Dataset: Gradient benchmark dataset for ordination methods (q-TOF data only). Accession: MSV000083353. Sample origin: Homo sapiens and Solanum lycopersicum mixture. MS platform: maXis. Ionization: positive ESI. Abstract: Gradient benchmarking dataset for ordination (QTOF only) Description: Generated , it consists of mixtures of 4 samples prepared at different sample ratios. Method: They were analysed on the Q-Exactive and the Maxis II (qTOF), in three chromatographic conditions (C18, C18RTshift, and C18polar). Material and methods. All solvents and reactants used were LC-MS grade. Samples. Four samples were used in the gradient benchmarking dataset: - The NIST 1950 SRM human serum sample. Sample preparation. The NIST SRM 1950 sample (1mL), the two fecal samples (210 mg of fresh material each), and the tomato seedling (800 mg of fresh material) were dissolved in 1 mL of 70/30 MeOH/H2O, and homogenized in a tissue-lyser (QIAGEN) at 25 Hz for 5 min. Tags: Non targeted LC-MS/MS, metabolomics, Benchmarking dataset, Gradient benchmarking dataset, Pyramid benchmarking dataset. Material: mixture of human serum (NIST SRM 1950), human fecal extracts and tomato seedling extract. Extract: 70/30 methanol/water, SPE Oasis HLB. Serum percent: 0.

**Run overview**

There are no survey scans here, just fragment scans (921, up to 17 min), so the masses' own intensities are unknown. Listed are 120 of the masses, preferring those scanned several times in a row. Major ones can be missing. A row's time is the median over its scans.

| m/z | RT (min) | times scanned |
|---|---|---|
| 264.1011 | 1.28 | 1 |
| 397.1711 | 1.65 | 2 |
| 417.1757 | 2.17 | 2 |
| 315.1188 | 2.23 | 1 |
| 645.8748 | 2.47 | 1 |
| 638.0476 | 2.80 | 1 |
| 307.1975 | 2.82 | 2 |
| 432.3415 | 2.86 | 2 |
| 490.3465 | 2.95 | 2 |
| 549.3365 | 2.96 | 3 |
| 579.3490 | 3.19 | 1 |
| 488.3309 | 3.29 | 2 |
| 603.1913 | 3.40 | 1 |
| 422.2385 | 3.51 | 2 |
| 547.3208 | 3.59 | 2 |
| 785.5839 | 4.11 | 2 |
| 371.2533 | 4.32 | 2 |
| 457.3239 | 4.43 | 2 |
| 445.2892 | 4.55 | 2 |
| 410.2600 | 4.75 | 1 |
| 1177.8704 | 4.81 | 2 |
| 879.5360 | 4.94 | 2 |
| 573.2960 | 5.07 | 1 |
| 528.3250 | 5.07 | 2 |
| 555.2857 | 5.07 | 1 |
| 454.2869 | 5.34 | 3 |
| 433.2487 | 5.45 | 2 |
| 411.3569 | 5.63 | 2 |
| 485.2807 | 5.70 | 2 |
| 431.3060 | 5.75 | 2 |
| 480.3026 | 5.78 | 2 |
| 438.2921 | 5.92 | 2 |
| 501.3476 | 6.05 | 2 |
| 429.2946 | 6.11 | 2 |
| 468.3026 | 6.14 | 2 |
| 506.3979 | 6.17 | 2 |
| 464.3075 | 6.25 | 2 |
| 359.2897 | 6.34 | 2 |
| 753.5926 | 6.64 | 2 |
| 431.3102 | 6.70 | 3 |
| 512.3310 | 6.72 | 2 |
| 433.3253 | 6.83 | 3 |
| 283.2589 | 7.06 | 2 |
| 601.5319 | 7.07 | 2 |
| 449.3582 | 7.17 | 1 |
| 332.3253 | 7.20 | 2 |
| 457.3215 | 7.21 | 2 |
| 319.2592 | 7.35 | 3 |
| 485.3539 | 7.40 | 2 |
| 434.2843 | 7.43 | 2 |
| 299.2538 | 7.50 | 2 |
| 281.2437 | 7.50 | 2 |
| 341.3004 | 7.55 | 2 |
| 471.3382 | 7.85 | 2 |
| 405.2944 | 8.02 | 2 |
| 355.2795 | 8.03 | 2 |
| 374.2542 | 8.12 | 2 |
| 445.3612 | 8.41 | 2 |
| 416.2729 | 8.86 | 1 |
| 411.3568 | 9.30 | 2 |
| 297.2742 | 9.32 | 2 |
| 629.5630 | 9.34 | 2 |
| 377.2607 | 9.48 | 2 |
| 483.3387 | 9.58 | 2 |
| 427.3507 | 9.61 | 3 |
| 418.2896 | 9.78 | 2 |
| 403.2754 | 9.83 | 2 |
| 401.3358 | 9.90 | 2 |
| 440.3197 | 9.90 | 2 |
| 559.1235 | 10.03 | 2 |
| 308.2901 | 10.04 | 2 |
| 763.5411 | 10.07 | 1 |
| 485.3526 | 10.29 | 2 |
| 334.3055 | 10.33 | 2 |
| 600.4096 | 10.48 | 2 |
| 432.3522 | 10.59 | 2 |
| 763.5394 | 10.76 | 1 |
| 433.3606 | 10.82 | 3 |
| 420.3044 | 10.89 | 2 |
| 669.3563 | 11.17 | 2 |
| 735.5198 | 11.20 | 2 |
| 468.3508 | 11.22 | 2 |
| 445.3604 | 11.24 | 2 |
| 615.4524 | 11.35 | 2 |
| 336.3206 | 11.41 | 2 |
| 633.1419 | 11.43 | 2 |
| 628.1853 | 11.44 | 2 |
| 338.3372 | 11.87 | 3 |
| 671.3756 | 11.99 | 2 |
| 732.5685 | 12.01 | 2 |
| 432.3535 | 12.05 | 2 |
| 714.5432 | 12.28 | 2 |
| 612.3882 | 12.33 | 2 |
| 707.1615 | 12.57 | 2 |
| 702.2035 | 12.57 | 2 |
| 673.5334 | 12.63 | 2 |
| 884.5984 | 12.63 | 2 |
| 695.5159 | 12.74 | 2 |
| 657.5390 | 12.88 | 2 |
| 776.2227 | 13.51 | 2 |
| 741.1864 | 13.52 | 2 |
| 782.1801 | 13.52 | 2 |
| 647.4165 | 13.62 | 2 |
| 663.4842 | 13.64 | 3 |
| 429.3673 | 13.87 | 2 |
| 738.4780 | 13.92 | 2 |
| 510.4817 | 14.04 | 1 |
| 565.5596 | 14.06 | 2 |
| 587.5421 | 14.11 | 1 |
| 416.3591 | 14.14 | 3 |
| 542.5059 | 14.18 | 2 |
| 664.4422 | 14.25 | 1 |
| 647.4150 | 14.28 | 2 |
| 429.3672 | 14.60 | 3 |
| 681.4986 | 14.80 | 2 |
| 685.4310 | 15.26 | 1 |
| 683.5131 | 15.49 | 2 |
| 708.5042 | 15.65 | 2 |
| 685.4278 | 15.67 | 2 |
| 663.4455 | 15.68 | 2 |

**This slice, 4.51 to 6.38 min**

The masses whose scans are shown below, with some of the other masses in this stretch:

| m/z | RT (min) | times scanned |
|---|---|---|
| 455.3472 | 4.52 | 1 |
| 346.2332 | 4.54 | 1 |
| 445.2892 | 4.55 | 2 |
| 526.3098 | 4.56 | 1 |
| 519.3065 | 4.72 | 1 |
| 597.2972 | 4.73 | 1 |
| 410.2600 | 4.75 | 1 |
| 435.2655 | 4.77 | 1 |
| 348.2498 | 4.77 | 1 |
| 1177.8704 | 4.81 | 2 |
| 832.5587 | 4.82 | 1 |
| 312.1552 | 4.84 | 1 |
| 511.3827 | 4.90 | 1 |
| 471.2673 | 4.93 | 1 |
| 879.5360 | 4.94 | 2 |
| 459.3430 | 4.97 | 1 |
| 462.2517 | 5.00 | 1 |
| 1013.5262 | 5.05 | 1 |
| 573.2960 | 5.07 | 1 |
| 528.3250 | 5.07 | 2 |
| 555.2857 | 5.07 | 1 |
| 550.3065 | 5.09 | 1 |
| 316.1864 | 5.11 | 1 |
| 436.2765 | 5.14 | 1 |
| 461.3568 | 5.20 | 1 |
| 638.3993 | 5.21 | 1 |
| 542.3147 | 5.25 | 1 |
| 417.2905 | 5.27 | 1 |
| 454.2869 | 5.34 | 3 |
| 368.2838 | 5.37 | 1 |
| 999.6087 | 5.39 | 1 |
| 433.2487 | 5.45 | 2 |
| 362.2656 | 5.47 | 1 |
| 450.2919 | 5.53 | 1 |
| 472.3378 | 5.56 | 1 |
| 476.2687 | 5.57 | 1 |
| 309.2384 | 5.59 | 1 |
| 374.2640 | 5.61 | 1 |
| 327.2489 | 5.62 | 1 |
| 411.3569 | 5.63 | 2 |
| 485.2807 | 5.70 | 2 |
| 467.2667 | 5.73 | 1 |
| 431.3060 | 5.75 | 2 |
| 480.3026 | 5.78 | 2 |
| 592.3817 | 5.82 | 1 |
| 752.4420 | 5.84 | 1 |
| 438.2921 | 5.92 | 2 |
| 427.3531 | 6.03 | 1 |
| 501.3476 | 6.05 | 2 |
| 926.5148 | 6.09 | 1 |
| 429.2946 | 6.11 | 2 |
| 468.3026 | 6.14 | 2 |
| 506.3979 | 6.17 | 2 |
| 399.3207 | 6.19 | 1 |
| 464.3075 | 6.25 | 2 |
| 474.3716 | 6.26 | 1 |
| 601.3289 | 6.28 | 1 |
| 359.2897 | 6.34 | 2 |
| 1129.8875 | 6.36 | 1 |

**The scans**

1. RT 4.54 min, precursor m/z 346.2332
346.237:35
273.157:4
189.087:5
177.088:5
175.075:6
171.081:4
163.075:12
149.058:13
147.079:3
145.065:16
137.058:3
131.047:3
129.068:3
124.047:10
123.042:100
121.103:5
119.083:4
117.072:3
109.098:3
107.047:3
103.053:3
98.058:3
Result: Tentative composition C21H32NO3+. (p = 0.79)

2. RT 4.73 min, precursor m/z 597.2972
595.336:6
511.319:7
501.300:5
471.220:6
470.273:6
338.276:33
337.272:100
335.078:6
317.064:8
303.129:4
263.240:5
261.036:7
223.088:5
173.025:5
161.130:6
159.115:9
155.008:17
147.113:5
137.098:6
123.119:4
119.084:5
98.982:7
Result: A weak lead: LPI 18:2, C27H49O12P, [M+H]+. (p = 0.53)

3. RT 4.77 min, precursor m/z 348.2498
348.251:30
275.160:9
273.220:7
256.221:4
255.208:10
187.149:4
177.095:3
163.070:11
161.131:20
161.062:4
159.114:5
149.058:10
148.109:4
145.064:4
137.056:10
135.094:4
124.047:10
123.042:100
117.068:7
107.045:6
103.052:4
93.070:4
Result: Tentative composition C21H34NO3+. (p = 0.77)

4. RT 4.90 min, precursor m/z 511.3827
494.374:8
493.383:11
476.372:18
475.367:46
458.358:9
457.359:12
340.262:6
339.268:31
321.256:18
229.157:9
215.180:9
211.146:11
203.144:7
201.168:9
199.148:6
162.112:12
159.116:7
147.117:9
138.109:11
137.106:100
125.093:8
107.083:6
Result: Tentatively CC(CCC(=O)NCCNc1ccccc1)C1CCC2C3CCC4CC(O)CCC4(C)C3CC(O)C12C or a related isomer (C32H50N2O3, [M+H]+). (p = 0.51) Likely class: Steroids and steroid derivatives.

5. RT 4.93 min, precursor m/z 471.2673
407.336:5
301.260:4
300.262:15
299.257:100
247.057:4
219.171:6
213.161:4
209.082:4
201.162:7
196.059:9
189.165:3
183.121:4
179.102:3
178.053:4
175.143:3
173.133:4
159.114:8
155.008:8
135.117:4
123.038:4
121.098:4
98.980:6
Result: Likely the lipid LPG 15:0 (C21H43O9P, [M+H]+). (p = 0.76)

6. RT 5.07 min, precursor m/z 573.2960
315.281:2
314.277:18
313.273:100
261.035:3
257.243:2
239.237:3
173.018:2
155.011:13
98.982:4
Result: Likely the lipid LPI 16:0 (C25H49O12P, [M+H]+). (p = 0.74)

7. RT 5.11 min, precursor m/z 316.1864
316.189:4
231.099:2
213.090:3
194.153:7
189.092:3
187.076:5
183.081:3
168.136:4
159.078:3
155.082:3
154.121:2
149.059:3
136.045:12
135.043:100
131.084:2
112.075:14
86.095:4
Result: C19H26NO3+; most likely C19H25NO3 as [M+H]+. No structure assigned. (p = 0.71)

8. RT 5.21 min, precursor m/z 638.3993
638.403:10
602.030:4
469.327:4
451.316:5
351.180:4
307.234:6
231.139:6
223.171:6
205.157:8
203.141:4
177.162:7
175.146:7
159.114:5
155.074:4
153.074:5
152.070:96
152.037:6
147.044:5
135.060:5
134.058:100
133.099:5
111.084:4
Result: Tentatively CNc1ccccc1C(=O)OC1CC2(C)C(O)CC3(C)C(C(=O)CC4C5(C)CCC(O)C(C)(CO)C5CCC43C)C2CC1(C)C=O or a related isomer (C38H55NO7, [M+H]+). (p = 0.52). Likely class: Prenol lipids.
Candidates for C38H55NO7 [M+H]+, with the chance of each:
- CNc1ccccc1C(=O)OC1CC2(C)C(O)CC3(C)C(C(=O)CC4C5(C)CCC(O)C(C)(CO)C5CCC43C)C2CC1(C)C=O 0.26
- CNc1ccccc1C(=O)OC1CC2(C)C(O)CC3(C)C4(C)CCC5C(C)(CO)C(O)CCC5(C)C4CC4OC43C2CC1(C)C=O 0.18
- other 0.56

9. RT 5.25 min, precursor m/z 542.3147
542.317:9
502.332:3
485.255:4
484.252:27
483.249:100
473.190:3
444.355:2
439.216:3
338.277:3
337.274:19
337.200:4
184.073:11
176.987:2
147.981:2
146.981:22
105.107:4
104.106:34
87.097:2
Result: C26H50NNaO7P+; most likely C26H50NO7P as [M+Na]+. No structure assigned. (p = 0.99) Likely class: Glycerophospholipids.

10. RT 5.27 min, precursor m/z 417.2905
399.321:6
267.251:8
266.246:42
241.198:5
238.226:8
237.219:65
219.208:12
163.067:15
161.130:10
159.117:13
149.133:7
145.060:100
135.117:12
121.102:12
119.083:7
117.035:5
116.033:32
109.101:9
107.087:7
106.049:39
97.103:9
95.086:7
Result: C21H41N2O6+; most likely C21H40N2O6 as [M+H]+. No structure assigned. (p = 0.87).
Candidates for C21H40N2O6 [M+H]+, with the chance of each:
- CCCCCCCCCCCCCC(O)CC(=O)NCC(=O)NC(CO)C(=O)O (in silico) 0.17
- CC(C)CCCCCCCCCCC(O)CC(=O)NCC(=O)NC(CO)C(=O)O (in silico) 0.05
- other 0.78

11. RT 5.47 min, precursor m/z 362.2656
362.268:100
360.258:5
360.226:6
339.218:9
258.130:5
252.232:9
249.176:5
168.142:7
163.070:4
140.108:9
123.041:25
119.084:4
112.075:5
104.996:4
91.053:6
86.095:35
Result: Tentative composition C22H36NO3+. A better scan would help confirm this. (p = 0.76)

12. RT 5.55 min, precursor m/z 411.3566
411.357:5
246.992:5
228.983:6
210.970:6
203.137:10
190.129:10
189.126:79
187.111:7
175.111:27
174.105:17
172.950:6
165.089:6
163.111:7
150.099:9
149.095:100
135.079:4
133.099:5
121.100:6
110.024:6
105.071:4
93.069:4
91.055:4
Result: A weak lead: FA 18:1 amide of lysine, C24H46N2O3, [M+H]+. A better scan would help confirm this. (p = 0.68)

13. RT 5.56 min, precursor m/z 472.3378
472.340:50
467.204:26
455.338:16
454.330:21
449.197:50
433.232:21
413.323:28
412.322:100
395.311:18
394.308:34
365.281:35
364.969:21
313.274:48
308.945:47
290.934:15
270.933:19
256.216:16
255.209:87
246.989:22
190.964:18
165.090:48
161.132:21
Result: Ion formula C29H46NO4+; adduct and structure open. (p = 0.93) Likely class: Steroids and steroid derivatives.

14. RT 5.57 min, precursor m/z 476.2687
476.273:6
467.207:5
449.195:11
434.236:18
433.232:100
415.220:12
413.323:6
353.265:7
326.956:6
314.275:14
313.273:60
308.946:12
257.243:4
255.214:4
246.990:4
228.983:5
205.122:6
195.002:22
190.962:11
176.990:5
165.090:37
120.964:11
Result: Likely the lipid LPE 16:0 (C21H44NO7P, [M+Na]+). (p = 0.89)

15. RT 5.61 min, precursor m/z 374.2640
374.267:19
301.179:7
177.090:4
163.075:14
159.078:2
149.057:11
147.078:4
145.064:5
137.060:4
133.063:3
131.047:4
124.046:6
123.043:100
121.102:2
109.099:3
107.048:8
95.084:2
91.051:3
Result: Tentative composition C23H36NO3+. (p = 0.78)

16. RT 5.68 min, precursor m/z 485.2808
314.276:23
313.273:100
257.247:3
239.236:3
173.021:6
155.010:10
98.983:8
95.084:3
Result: Likely the lipid LPG 16:0 (C22H45O9P, [M+H]+). (p = 0.89)

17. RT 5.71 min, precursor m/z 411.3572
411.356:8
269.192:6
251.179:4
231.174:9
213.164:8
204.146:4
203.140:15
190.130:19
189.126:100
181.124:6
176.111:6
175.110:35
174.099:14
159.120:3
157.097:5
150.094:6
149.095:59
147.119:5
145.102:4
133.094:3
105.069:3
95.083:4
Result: A weak lead: FA 18:1 amide of lysine, C24H46N2O3, [M+H]+. A better scan would help confirm this. (p = 0.66)

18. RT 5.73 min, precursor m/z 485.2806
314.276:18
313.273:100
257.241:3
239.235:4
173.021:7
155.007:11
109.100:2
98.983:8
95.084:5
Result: Likely the lipid LPG 16:0 (C22H45O9P, [M+H]+). (p = 0.89)

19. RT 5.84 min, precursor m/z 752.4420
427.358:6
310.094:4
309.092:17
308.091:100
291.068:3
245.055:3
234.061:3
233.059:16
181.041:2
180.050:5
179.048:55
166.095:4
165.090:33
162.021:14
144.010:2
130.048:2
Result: C39H66N3O9S+; most likely C39H65N3O9S as [M+H]+. No structure assigned. (p = 0.82)

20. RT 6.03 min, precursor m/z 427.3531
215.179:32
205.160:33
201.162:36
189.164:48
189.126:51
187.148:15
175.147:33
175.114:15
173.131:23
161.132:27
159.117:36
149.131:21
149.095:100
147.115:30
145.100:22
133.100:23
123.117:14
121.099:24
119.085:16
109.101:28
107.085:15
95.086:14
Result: C29H47O2+; most likely C29H46O2 as [M+H]+. No structure assigned. (p = 0.81)

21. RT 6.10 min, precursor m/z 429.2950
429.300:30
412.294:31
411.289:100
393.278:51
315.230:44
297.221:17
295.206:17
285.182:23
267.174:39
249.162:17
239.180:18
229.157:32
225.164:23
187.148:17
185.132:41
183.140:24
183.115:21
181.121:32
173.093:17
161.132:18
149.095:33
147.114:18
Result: Tentative composition C25H42NaO4+. This ion alone may not settle the call. (p = 0.69)

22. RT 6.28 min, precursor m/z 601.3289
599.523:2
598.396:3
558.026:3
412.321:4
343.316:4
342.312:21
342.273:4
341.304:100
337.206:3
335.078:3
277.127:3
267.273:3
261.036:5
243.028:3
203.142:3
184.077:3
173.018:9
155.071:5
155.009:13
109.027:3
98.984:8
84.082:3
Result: Likely the lipid LPI 18:0 (C27H53O12P, [M+H]+). (p = 0.78)

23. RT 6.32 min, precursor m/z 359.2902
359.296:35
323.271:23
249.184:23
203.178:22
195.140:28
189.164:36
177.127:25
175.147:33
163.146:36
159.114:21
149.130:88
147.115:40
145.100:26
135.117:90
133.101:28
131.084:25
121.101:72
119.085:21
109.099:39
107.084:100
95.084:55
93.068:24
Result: Precursor loses 2 H2O to 323.271. Likely Lithocholic acid, CC(CCC(=O)O)C1CCC2C3CCC4CC(O)CCC4(C)C3CCC12C or a close isomer (C24H40O3, [M+H-H2O]+). (p = 0.80). Likely class: Steroids and steroid derivatives.
Candidates for C24H40O3 [M+H-H2O]+, with the chance of each:
- Lithocholic acid, CC(CCC(=O)O)C1CCC2C3CCC4CC(O)CCC4(C)C3CCC12C 0.29
- CC(CCC(=O)O)C1CCC2C3CCC4CCCC(O)C4(C)C3CCC12C 0.04
- 7alpha-Hydroxy-5beta-cholan-24-oic Acid, CC(CCC(=O)O)C1CCC2C3C(O)CC4CCCCC4(C)C3CCC12C 0.03
- other 0.64

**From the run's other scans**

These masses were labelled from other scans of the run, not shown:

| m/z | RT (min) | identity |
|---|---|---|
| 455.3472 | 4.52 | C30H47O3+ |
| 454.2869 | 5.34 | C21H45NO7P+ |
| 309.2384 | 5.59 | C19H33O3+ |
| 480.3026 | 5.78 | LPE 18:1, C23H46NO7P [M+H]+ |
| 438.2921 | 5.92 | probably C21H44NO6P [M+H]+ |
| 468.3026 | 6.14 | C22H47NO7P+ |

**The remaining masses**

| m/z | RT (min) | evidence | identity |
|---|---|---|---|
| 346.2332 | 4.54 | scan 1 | tentatively C21H32NO3+ |
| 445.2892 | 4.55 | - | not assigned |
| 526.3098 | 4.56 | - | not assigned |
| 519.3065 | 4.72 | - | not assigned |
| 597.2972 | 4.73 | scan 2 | tentatively LPI 18:2, C27H49O12P [M+H]+ |
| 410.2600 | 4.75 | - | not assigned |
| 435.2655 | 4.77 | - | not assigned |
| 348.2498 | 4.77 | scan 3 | tentatively C21H34NO3+ |
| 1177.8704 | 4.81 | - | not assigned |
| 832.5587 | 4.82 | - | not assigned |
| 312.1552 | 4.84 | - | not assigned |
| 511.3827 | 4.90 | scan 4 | tentatively CC(CCC(=O)NCCNc1ccccc1)C1CCC2C3CCC4CC(O)CCC4(C)C3CC(O)C12C or an isomer, C32H50N2O3 [M+H]+ |
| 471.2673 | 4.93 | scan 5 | likely LPG 15:0, C21H43O9P [M+H]+ |
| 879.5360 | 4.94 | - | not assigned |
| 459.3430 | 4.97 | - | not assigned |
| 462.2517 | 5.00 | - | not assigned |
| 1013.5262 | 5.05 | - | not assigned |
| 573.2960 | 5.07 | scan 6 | likely LPI 16:0, C25H49O12P [M+H]+ |
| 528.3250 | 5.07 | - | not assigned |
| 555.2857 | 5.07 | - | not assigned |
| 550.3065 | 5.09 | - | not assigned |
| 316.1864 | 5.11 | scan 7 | probably C19H25NO3 [M+H]+ |
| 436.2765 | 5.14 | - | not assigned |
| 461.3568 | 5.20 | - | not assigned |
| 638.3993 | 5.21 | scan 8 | tentatively CNc1ccccc1C(=O)OC1CC2(C)C(O)CC3(C)C(C(=O)CC4C5(C)CCC(O)C(C)(CO)C5CCC43C)C2CC1(C)C=O or an isomer, C38H55NO7 [M+H]+ |
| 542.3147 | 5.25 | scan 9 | probably C26H50NO7P [M+Na]+ |
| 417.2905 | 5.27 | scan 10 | probably C21H40N2O6 [M+H]+ |
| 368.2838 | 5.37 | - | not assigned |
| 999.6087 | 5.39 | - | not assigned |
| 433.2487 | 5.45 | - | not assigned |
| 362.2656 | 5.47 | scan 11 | tentatively C22H36NO3+ |
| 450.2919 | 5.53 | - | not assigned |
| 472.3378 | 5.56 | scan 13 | C29H46NO4+ |
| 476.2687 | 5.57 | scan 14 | likely LPE 16:0, C21H44NO7P [M+Na]+ |
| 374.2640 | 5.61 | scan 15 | tentatively C23H36NO3+ |
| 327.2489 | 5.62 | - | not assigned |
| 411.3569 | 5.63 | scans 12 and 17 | tentatively FA 18:1 amide of lysine, C24H46N2O3 [M+H]+ |
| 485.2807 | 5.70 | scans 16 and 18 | likely LPG 16:0, C22H45O9P [M+H]+ |
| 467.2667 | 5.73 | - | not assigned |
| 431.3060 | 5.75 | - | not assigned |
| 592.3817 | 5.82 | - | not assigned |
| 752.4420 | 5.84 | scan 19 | probably C39H65N3O9S [M+H]+ |
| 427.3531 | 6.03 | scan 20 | probably C29H46O2 [M+H]+ |
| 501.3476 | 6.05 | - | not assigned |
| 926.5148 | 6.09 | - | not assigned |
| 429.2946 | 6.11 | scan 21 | tentatively C25H42NaO4+ |
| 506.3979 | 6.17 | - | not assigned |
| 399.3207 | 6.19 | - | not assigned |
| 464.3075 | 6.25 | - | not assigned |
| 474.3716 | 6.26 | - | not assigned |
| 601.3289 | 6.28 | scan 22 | likely LPI 18:0, C27H53O12P [M+H]+ |
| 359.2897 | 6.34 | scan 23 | likely Lithocholic acid or an isomer, C24H40O3 [M+H-H2O]+ |
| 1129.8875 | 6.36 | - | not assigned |